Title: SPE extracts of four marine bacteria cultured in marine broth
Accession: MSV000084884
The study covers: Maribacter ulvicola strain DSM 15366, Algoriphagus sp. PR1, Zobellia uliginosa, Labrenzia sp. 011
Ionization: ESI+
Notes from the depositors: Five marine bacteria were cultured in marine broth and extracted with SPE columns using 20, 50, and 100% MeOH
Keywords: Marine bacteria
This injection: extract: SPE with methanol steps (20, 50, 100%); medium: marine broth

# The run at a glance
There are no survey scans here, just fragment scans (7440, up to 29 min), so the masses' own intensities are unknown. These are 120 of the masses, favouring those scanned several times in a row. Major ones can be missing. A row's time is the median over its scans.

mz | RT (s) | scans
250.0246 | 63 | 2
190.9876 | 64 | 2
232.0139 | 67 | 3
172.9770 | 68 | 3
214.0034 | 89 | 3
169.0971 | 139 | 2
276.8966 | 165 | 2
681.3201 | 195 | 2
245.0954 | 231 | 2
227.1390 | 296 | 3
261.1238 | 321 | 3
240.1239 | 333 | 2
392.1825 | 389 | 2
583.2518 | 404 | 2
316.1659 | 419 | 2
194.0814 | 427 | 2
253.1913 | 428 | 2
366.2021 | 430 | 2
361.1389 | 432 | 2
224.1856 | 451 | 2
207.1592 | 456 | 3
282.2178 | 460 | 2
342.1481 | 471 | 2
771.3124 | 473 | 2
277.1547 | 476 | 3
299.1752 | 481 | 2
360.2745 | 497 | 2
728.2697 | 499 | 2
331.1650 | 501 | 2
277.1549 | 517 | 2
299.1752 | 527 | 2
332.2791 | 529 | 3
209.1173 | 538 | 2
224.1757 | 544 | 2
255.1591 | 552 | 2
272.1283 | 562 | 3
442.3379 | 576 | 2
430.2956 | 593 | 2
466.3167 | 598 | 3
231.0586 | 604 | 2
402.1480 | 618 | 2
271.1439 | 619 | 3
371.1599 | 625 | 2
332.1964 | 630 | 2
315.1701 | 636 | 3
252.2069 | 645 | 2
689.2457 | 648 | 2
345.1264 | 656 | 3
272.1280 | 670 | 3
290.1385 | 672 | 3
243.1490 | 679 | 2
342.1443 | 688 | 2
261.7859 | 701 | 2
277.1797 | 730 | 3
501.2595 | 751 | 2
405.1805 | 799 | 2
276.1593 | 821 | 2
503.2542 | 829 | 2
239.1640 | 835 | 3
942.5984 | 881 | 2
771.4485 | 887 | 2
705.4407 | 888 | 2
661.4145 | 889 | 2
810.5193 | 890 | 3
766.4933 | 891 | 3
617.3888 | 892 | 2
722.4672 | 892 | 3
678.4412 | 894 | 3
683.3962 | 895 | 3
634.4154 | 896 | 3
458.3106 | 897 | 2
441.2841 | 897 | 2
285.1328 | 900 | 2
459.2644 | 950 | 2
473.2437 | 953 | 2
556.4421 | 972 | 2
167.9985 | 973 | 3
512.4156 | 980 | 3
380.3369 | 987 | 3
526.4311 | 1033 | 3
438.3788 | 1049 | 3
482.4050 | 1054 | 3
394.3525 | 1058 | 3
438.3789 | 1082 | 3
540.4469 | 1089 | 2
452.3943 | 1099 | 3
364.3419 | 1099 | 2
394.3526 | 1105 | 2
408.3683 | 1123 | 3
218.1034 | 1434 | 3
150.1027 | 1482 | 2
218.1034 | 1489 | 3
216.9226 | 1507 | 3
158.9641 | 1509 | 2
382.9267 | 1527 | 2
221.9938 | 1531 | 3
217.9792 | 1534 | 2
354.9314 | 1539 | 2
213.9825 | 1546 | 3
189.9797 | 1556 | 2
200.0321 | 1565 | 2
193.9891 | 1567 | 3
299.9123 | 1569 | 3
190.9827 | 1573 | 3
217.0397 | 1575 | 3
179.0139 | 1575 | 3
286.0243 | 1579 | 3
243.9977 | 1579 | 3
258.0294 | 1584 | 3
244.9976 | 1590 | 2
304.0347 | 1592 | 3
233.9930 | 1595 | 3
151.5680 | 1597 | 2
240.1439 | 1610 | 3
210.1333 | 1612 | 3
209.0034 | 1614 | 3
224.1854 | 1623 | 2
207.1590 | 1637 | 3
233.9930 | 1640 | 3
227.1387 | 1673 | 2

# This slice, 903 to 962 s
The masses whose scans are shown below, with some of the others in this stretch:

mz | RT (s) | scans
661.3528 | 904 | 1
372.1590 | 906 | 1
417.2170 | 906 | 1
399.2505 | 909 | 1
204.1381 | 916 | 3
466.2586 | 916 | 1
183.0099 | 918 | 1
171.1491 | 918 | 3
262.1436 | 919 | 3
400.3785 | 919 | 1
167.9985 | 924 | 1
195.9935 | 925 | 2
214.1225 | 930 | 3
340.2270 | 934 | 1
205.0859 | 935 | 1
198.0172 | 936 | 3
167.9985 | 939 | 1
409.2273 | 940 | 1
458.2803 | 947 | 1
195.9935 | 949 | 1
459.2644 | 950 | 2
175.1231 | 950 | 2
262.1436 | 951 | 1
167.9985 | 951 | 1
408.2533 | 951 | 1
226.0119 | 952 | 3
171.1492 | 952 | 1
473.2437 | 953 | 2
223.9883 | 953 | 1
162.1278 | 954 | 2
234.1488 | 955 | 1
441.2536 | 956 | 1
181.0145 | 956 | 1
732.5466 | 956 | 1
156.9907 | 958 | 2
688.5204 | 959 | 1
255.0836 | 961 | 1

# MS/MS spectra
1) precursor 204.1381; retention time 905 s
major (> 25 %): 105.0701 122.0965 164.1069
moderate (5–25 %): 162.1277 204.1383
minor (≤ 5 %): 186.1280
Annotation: Likely formula C13H17NO ([M+H]+, ion C13H18NO+). (p = 0.94).
Peak formulas, by exact mass:
- 105.0701: C8H9+ (loss of C5H9NO)
- 122.0965: C8H12N+ (loss of C5H6O)
- 162.1277: C11H16N+ (loss of C2H2O)
- 164.1069: C10H14NO+ (loss of C3H4)
- 204.1383: C13H18NO+ (precursor)

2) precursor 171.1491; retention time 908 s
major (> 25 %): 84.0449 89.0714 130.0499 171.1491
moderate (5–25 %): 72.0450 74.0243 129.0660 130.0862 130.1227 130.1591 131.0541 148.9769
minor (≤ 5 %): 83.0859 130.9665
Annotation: Best ion formula, uncertain: C9H19N2O+.

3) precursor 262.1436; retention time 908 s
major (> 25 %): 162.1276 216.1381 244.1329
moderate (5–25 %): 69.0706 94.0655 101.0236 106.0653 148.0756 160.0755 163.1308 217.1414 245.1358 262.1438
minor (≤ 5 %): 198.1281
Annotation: Likely formula C15H19NO3 ([M+H]+, ion C15H20NO3+). (p = 0.98).
Peak formulas, by exact mass:
- 69.0706: C5H9+ (loss of C10H11NO3)
- 94.0655: C6H8N+ (loss of C9H12O3)
- 101.0236: C4H5O3+ (loss of C11H15N)
- 106.0653: C7H8N+ (loss of C8H12O3)
- 148.0756: C9H10NO+ (loss of C6H10O2)
- 160.0755: C10H10NO+ (loss of C5H10O2)
- 162.1276: C11H16N+ (loss of C4H4O3)
- 216.1381: C14H18NO+ (loss of CH2O2)
- 244.1329: C15H18NO2+ (loss of H2O)
- 262.1438: C15H20NO3+ (precursor)

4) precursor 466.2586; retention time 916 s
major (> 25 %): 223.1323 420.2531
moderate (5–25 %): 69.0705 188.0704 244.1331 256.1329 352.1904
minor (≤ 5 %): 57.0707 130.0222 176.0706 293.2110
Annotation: Best ion formula, uncertain: C28H36NO5+. (p = 0.82).
Peak formulas, by exact mass:
- 69.0705: C5H9+
- 176.0706: C10H10NO2+
- 188.0704: C11H10NO2+
- 223.1323: C13H19O3+
- 244.1331: C15H18NO2+
- 256.1329: C16H18NO2+
- 352.1904: C22H26NO3+ (loss of C6H10O2)
- 420.2531: C27H34NO3+ (loss of CH2O2)

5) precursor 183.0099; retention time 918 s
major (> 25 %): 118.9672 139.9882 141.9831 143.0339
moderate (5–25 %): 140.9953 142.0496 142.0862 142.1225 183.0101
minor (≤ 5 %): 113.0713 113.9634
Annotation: Likely inorganic or metal-containing ion. (p = 0.80)

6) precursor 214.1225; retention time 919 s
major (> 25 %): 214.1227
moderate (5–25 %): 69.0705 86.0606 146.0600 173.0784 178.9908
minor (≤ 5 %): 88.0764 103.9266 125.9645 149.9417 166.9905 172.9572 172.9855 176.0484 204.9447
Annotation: Likely formula C14H15NO ([M+H]+, ion C14H16NO+). (p = 0.86).
Peak formulas, by exact mass:
- 69.0705: C5H9+ (loss of C9H7NO)
- 86.0606: C4H8NO+ (loss of C10H8)
- 88.0764: C4H10NO+ (loss of C10H6)
- 146.0600: C9H8NO+ (loss of C5H8)
- 214.1227: C14H16NO+ (precursor)
Candidates for C14H15NO [M+H]+, with the chance of each:
- 6-(3-methylbut-2-enyl)-1H-indole-3-carbaldehyde, CC(C)=CCc1ccc2c(C=O)c[nH]c2c1 0.07
- 1-(3-methylbut-2-enyl)indole-3-carbaldehyde, CC(C)=CCn1cc(C=O)c2ccccc21 0.05
- 2-(2-methyl-3-en-2-yl)-1H-indole-3-carbaldehyde, C=CC(C)(C)c1[nH]c2ccccc2c1C=O 0.04
- other 0.84

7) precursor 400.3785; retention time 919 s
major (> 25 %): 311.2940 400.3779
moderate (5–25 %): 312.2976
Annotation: Composition C24H50NO3+; not identified further. (p = 0.97).
Peak formulas, by exact mass:
- 311.2940: C20H39O2+ (loss of C4H11NO)
- 400.3779: C24H50NO3+ (precursor)

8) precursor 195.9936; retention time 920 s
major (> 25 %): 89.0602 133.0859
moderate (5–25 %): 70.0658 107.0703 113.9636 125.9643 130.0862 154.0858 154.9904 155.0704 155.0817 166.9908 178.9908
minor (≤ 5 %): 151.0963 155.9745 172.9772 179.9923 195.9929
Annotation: Not annotated.

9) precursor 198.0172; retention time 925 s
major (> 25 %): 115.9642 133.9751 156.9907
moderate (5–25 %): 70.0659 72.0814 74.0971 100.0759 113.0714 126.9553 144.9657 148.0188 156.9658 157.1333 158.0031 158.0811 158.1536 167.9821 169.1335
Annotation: Unassigned.

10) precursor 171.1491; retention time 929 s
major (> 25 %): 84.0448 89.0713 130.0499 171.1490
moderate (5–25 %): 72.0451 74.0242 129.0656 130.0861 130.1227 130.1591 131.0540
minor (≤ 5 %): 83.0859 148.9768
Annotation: Best ion formula, uncertain: C9H19N2O+.

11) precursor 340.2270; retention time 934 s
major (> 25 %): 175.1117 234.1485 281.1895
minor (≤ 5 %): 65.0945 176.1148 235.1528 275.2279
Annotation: Best ion formula, uncertain: C22H30NO2+. (p = 0.75).
Peak formulas, by exact mass:
- 175.1117: C12H15O+ (loss of C10H15NO)
- 234.1485: C14H20NO2+ (loss of C8H10)
- 281.1895: C20H25O+ (loss of C2H5NO)
Candidates for C22H29NO2 [M+H]+, with the chance of each:
- Cc1ccc(C2(c3ccc(C)c(O)c3C)CCN(C)CC2)c(C)c1O 0.14
- other 0.86

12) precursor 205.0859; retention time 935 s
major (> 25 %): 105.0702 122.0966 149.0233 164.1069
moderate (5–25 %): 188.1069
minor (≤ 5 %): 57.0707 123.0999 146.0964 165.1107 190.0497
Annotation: Best ion formula, uncertain: C12H13O3+. Much of the strong signal is not assigned to this ion.

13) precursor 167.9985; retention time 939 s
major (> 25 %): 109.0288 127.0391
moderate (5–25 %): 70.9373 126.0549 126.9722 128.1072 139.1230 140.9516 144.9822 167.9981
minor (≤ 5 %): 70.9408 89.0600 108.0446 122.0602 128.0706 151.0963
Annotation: Unknown.

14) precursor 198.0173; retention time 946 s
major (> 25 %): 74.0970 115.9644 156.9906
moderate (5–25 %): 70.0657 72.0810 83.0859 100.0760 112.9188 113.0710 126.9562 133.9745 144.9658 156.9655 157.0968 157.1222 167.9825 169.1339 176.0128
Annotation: Unknown.

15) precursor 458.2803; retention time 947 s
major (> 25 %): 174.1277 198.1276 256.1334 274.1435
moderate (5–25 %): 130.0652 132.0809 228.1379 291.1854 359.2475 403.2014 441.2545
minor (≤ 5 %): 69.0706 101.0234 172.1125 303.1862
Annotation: By mass alone: 174.1277 C12H16N+, 132.0809 C9H10N+, 130.0652 C9H8N+. Ranked ion formulas (unconfirmed): C26H37FN3O3+, score 0.11.

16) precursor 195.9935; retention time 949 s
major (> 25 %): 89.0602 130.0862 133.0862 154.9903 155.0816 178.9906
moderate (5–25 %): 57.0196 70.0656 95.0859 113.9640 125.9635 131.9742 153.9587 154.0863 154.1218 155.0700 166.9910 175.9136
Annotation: Not annotated.

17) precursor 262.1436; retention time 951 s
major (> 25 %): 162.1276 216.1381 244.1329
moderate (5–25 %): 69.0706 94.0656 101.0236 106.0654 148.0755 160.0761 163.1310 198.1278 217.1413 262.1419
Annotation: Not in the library, but it fragments like 3-[N-(4-methylphenyl)carbamoyl]propanoic acid (Cc1ccc(NC(=O)CCC(=O)O)cc1) offset by +54.0470 = +C4H6. That gives C15H19NO3 ([M+H]+). The scaffold is a hypothesis.
Peak formulas, by exact mass:
- 101.0236: C4H5O3+ (loss of C11H15N)
- 106.0654: C7H8N+ (loss of C8H12O3)
- 162.1276: C11H16N+ (loss of C4H4O3)
- 198.1278: C14H16N+ (loss of CH2O2 + H2O)
- 216.1381: C14H18NO+ (loss of CH2O2)
- 244.1329: C15H18NO2+ (loss of H2O)
- 262.1419: C15H20NO3+ (precursor)

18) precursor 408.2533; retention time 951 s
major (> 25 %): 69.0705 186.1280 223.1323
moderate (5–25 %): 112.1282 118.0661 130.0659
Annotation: Best ion formula, uncertain: C26H34NO3+. (p = 0.52).
Peak formulas, by exact mass:
- 69.0705: C5H9+
- 118.0661: C8H8N+
- 130.0659: C9H8N+
- 186.1280: C13H16N+
- 223.1323: C13H19O3+ (loss of C13H15N)

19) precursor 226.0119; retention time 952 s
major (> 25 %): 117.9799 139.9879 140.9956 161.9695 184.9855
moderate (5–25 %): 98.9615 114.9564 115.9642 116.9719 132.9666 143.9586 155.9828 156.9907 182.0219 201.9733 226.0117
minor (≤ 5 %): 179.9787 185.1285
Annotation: Likely inorganic or metal-containing ion. (p = 0.80)

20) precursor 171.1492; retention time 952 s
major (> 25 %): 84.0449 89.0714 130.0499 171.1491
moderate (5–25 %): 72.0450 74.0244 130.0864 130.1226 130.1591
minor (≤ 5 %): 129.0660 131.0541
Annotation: Best ion formula, uncertain: C9H19N2O+.

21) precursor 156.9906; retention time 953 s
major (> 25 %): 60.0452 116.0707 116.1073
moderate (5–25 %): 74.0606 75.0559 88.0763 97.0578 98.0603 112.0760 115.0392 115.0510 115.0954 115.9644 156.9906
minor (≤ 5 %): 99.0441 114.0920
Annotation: Unassigned.

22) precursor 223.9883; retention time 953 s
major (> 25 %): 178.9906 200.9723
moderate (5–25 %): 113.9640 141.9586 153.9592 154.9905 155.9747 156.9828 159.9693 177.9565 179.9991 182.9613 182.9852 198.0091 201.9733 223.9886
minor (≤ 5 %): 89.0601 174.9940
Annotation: Likely inorganic or metal-containing ion. (p = 0.80)

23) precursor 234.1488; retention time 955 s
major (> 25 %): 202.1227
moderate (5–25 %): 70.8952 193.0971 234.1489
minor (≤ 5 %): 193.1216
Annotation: Composition C14H20NO2+; not identified further. (p = 0.98).
Peak formulas, by exact mass:
- 193.1216: C12H17O2+ (loss of C2H3N)
- 202.1227: C13H16NO+ (loss of CH4O)
- 234.1489: C14H20NO2+ (precursor)

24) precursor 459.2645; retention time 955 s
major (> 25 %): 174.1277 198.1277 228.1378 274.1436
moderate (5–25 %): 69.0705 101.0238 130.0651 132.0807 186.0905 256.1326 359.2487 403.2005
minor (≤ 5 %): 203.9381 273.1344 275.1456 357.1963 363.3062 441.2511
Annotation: Likely formula C29H34N2O3 ([M+H]+, ion C29H35N2O3+). (p = 0.75).
Peak formulas, by exact mass:
- 69.0705: C5H9+
- 101.0238: C4H5O3+
- 130.0651: C9H8N+
- 132.0807: C9H10N+
- 174.1277: C12H16N+
- 186.0905: C12H12NO+
- 198.1277: C14H16N+
- 228.1378: C15H18NO+
- 256.1326: C16H18NO2+
- 274.1436: C16H20NO3+ (loss of C13H15N)
- 359.2487: C25H31N2+ (loss of C4H4O3)
- 403.2005: C25H27N2O3+ (loss of C4H8)

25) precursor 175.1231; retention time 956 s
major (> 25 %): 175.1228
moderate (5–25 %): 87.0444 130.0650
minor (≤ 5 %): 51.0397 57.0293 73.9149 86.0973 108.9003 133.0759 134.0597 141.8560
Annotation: Composition C11H15N2+; not identified further. (p = 0.94).
Peak formulas, by exact mass:
- 86.0973: C5H12N+ (loss of C6H3N)
- 130.0650: C9H8N+ (loss of C2H7N)
- 133.0759: C8H9N2+ (loss of C3H6)
- 175.1228: C11H15N2+ (precursor)

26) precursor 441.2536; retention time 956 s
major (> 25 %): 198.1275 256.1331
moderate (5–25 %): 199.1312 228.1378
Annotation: Composition C29H33N2O2+; not identified further. This ion alone may not settle the call. (p = 0.93).
Peak formulas, by exact mass:
- 198.1275: C14H16N+
- 228.1378: C15H18NO+
- 256.1331: C16H18NO2+ (loss of C13H15N)

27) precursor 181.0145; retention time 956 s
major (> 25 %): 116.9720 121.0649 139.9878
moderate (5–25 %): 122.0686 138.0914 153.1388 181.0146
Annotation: Likely inorganic or metal-containing ion. (p = 0.80)

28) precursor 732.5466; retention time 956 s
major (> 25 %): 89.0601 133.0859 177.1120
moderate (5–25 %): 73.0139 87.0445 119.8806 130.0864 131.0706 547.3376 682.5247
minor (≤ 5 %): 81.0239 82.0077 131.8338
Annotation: Tentatively CCCCCCCCCCCCOCCOCCOCCOCCOCCOCCOCCOCCOCCOCCOCCOCCO or a related isomer (C36H74O13, [M+NH4]+). (p = 0.57).
Peak formulas, by exact mass:
- 87.0445: C4H7O2+
- 89.0601: C4H9O2+
- 131.0706: C6H11O3+
- 133.0859: C6H13O3+
- 177.1120: C8H17O4+

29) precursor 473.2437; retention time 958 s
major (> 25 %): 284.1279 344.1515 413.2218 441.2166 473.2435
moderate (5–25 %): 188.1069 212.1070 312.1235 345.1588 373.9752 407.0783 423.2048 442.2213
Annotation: Best ion formula, uncertain: C29H33N2O4+. (p = 0.80).
Peak formulas, by exact mass:
- 188.1069: C12H14NO+
- 212.1070: C14H14NO+
- 284.1279: C17H18NO3+ (loss of C12H15NO)
- 312.1235: C18H18NO4+ (loss of C11H15N)
- 344.1515: C22H20N2O2+•
- 345.1588: C22H21N2O2+ (loss of C7H12O2)
- 413.2218: C27H29N2O2+ (loss of C2H4O2)
- 423.2048: C28H27N2O2+
- 441.2166: C28H29N2O3+ (loss of CH4O)
- 473.2435: C29H33N2O4+ (precursor)

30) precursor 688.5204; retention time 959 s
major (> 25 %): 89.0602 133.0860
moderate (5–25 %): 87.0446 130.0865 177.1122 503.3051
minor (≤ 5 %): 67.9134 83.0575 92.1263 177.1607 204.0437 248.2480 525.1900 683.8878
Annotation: Likely formula C34H70O12 ([M+NH4]+, ion C34H74NO12+). (p = 0.87). Class: Organooxygen compounds.
Peak formulas, by exact mass:
- 87.0446: C4H7O2+
- 89.0602: C4H9O2+
- 133.0860: C6H13O3+
- 177.1122: C8H17O4+
- 503.3051: C22H47O12+ (loss of C12H27N)
Candidates for C34H70O12 [M+NH4]+, with the chance of each:
- CCCCCCCCCCCCOCCOCCOCCOCCOCCOCCOCCOCCOCCOCCOCCO 0.36
- CCCCCCCCCCC(C)OCCOCCOCCOCCOCCOCCOCCOCCOCCOCCOCCO (in silico) 0.04
- other 0.60

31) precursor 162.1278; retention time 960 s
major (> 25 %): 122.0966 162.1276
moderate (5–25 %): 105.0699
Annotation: Composition C11H16N+; not identified further. (p = 0.99).
Peak formulas, by exact mass:
- 105.0699: C8H9+ (loss of C3H7N)
- 122.0966: C8H12N+ (loss of C3H4)
- 162.1276: C11H16N+ (precursor)

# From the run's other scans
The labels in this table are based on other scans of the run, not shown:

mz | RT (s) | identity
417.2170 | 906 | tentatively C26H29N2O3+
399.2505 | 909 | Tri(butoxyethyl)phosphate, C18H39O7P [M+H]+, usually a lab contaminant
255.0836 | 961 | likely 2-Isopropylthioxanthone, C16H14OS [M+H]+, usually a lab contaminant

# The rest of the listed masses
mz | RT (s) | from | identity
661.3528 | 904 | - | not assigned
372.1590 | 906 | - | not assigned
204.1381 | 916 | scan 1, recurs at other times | probably C13H17NO [M+H]+ (perhaps background, or a peak's tail)
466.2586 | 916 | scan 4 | tentatively C28H36NO5+
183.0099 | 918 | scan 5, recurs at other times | probably an inorganic or metal-containing ion (perhaps background, or a peak's tail)
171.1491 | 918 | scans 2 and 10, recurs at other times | tentatively C9H19N2O+ (perhaps background, or a peak's tail)
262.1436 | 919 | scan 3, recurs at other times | probably C15H19NO3 [M+H]+ (perhaps background, or a peak's tail)
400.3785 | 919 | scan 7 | C24H50NO3+
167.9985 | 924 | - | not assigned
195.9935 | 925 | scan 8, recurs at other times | not assigned (perhaps background, or a peak's tail)
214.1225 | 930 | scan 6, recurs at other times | probably C14H15NO [M+H]+ (perhaps background, or a peak's tail)
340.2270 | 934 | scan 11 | tentatively C22H30NO2+
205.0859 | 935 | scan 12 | tentatively C12H13O3+ (the spectrum may be mixed)
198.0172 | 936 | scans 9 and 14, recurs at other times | not assigned (perhaps background, or a peak's tail)
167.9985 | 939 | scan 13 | not assigned
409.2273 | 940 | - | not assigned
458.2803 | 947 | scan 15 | not assigned
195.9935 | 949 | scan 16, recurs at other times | not assigned (perhaps background, or a peak's tail)
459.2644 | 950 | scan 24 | probably C29H34N2O3 [M+H]+
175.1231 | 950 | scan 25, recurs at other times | C11H15N2+ (perhaps background, or a peak's tail)
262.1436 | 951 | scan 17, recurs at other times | probably C15H19NO3 [M+H]+ (perhaps background, or a peak's tail)
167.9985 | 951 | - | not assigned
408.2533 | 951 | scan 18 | tentatively C26H34NO3+
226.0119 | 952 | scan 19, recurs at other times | probably an inorganic or metal-containing ion (perhaps background, or a peak's tail)
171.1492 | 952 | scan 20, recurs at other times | tentatively C9H19N2O+ (perhaps background, or a peak's tail)
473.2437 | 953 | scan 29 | tentatively C29H33N2O4+
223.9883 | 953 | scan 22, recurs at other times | probably an inorganic or metal-containing ion (perhaps background, or a peak's tail)
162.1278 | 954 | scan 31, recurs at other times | C11H16N+ (perhaps background, or a peak's tail)
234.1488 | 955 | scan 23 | C14H20NO2+
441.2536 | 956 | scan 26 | probably C29H33N2O2+
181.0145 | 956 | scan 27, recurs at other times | probably an inorganic or metal-containing ion (perhaps background, or a peak's tail)
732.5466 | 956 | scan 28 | tentatively CCCCCCCCCCCCOCCOCCOCCOCCOCCOCCOCCOCCOCCOCCOCCOCCO or an isomer, C36H74O13 [M+NH4]+, usually a lab contaminant
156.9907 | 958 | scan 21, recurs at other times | not assigned (perhaps background, or a peak's tail)
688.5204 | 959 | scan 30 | probably C34H70O12 [M+NH4]+